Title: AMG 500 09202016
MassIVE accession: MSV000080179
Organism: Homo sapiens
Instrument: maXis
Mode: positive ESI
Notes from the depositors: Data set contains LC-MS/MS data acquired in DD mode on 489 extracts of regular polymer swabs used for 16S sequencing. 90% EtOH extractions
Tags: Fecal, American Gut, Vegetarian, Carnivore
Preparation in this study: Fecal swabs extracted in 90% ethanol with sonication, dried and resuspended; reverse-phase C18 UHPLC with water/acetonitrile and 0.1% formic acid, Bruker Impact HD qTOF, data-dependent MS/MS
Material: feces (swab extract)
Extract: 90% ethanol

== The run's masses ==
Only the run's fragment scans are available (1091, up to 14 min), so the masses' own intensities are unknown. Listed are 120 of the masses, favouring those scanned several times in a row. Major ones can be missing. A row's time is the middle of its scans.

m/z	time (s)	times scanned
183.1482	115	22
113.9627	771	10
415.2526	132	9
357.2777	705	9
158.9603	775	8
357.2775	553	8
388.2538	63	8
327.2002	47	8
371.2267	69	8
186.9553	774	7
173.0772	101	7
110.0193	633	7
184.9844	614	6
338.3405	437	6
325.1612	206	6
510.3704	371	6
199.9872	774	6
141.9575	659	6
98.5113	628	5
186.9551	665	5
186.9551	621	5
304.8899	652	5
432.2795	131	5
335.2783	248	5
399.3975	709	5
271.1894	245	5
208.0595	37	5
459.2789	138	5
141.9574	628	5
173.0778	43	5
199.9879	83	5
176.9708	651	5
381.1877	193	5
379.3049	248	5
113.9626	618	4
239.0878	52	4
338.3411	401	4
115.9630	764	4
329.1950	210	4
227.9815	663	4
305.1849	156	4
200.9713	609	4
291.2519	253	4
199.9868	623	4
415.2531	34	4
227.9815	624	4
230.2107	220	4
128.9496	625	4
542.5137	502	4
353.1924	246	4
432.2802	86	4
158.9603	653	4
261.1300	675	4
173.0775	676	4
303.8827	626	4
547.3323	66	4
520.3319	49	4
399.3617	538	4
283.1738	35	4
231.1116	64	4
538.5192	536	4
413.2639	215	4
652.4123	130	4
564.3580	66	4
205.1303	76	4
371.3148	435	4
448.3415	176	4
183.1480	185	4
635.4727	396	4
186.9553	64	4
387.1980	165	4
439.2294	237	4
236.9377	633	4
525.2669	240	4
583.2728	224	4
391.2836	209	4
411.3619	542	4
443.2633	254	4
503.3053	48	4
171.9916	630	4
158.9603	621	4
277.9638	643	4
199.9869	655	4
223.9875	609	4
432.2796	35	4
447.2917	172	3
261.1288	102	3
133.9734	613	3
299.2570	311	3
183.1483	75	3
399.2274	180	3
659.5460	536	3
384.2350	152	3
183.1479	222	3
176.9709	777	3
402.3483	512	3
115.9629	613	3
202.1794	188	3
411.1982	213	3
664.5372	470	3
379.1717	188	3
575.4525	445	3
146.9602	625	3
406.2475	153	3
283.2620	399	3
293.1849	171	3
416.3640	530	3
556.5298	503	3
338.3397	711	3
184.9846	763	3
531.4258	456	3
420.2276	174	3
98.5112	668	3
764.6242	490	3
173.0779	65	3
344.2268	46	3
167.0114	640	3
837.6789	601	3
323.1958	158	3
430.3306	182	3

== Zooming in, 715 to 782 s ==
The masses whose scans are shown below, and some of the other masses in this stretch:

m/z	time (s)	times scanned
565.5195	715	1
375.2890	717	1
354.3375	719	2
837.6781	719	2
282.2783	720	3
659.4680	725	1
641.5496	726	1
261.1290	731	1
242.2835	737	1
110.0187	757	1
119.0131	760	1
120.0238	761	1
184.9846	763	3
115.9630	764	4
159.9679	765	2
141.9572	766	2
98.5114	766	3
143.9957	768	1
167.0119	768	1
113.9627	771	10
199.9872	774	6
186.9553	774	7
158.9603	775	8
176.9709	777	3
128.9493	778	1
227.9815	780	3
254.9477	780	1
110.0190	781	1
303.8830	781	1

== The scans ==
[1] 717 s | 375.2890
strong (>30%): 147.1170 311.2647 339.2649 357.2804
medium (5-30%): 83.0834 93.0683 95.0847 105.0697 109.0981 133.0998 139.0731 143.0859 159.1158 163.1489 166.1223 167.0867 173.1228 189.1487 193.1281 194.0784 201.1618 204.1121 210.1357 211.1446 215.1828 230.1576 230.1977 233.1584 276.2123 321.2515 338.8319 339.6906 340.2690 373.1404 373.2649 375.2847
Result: Composition C24H39O3+; not identified further.

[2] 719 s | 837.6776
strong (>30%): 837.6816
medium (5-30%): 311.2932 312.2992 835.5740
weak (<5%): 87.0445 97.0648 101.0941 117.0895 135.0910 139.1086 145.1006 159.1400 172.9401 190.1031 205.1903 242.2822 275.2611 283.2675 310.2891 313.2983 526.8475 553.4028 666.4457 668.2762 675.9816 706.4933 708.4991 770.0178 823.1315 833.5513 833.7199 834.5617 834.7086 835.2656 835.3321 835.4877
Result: Fragments with one fitting formula: 145.1006 C11H13+, 97.0648 C6H9O+.

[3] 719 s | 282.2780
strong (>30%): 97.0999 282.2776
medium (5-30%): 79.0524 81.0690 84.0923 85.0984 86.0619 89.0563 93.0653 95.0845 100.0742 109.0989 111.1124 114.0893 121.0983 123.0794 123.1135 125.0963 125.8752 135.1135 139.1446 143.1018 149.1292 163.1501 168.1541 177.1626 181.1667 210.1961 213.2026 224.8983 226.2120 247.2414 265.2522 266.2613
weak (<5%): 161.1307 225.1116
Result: Composition C18H36NO+; not identified further.

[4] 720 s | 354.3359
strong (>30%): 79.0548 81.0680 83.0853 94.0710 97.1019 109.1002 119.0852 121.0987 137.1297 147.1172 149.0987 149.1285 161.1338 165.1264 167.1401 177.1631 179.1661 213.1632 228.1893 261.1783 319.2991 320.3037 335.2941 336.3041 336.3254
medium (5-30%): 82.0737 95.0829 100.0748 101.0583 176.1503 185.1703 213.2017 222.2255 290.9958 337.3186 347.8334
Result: Composition C22H44NO2+; not identified further. A better scan would help confirm this.

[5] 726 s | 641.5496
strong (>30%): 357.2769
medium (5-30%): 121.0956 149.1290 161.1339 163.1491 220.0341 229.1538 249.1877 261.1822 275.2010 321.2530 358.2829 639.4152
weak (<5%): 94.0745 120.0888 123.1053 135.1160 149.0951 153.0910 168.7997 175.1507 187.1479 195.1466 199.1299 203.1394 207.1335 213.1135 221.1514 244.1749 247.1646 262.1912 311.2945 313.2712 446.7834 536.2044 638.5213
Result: Ion formula probably C42H73O4+. (p = 0.82).
Peak assignments: 135.1160 = C10H15+; 221.1514 = C14H21O2+; 261.1822 = C17H25O2+; 357.2769 = C24H37O2+

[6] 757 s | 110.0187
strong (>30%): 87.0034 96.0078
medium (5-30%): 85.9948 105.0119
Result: Likely inorganic or metal-containing ion. A better scan would help confirm this. (p = 0.80)

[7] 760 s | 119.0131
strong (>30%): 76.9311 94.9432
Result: Likely inorganic or metal-containing ion. A better scan would help confirm this. (p = 0.65)

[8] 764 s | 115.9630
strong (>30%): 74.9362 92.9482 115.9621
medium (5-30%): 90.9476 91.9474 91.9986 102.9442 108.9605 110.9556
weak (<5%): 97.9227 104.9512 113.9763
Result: Likely inorganic or metal-containing ion. A better scan would help confirm this. (p = 0.50)

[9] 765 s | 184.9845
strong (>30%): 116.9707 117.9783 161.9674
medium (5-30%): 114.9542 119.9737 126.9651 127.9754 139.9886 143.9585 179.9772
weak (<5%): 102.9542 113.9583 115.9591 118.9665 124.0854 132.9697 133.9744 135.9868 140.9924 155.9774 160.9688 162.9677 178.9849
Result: Likely inorganic or metal-containing ion. (p = 0.80)

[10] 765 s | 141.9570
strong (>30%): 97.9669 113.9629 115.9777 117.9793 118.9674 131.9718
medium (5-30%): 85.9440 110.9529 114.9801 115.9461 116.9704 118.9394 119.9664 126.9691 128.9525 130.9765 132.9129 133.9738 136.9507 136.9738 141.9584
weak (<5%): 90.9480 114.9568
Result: Likely inorganic or metal-containing ion. (p = 0.80)

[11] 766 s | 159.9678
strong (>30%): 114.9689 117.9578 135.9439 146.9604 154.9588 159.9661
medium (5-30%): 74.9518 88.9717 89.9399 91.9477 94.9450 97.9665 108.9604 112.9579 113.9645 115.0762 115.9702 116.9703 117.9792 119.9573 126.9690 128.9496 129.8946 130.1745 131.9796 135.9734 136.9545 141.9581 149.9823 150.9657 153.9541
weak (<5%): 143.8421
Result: Likely inorganic or metal-containing ion. (p = 0.80)

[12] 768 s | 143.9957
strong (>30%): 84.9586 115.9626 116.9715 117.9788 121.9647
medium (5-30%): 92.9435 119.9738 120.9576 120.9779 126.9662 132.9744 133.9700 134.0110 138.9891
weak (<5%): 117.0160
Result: Likely inorganic or metal-containing ion. (p = 0.80)

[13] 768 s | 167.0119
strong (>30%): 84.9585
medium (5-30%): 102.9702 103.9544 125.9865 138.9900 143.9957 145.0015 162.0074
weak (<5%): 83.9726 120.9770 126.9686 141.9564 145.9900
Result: Likely inorganic or metal-containing ion. (p = 0.80)

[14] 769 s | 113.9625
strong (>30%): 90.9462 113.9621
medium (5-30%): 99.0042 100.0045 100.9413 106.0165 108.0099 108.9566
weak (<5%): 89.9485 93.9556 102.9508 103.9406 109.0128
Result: Likely inorganic or metal-containing ion. (p = 0.80)

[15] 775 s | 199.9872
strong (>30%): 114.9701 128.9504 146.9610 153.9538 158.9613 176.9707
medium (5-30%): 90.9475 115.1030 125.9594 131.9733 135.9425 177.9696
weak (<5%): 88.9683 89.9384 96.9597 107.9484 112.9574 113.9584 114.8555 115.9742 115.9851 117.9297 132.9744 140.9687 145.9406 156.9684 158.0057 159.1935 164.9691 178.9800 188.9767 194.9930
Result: Likely inorganic or metal-containing ion. (p = 0.80)

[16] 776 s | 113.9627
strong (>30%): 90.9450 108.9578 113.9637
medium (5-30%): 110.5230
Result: Likely iron adduct ion: FeC2H4NO+. A better scan would help confirm this. (p = 0.88)

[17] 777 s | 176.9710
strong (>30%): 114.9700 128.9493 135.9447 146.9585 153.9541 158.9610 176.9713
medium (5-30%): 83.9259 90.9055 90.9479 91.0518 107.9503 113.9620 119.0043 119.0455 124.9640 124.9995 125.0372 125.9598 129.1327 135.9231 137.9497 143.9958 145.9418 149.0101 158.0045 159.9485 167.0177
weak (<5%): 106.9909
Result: Likely inorganic or metal-containing ion. (p = 0.80)

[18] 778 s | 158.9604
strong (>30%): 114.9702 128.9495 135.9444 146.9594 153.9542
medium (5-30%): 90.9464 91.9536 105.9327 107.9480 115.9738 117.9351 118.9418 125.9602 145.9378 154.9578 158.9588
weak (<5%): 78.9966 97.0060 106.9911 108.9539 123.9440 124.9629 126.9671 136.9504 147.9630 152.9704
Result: Likely inorganic or metal-containing ion. (p = 0.80)

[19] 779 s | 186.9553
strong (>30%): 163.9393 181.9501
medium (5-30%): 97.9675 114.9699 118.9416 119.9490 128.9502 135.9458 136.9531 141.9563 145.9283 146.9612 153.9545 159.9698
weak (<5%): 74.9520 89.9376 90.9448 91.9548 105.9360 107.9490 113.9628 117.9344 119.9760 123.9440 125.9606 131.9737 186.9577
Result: Likely inorganic or metal-containing ion. (p = 0.80)

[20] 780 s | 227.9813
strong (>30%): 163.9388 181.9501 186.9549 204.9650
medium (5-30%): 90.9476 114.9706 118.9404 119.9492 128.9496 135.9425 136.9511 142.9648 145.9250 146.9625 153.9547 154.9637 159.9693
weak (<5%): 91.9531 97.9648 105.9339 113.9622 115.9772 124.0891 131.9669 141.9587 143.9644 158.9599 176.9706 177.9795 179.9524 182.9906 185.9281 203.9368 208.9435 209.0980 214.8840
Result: Likely inorganic or metal-containing ion. (p = 0.80)

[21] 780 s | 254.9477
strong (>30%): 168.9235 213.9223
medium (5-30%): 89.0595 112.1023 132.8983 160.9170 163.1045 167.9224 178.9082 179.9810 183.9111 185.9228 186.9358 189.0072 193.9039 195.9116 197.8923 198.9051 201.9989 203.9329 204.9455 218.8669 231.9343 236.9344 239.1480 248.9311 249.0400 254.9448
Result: Ion formula probably C7H6Cl3N2O2+. A better scan would help confirm this. Some main peaks are unassigned, so the spectrum may be mixed.

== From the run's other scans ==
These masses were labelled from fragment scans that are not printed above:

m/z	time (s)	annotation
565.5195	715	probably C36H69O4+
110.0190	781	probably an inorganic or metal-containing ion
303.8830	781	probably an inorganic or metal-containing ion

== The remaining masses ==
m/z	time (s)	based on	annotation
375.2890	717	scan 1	probably C24H39O3+
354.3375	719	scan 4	probably C22H44NO2+
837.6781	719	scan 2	no label
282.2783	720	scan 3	probably C18H36NO+
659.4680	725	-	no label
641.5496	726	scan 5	tentatively C42H73O4+
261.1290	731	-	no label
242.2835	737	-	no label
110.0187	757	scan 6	probably an inorganic or metal-containing ion
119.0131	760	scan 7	probably an inorganic or metal-containing ion
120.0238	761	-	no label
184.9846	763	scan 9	probably an inorganic or metal-containing ion
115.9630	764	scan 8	probably an inorganic or metal-containing ion
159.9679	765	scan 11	probably an inorganic or metal-containing ion
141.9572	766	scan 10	probably an inorganic or metal-containing ion
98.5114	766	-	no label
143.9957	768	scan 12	probably an inorganic or metal-containing ion
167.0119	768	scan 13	probably an inorganic or metal-containing ion
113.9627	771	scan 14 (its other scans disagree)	probably an inorganic or metal-containing ion
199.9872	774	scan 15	probably an inorganic or metal-containing ion
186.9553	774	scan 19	probably an inorganic or metal-containing ion
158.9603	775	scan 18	probably an inorganic or metal-containing ion
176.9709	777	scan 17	probably an inorganic or metal-containing ion
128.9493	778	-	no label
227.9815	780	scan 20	probably an inorganic or metal-containing ion
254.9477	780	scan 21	tentatively C7H6Cl3N2O2+ (the spectrum may be mixed)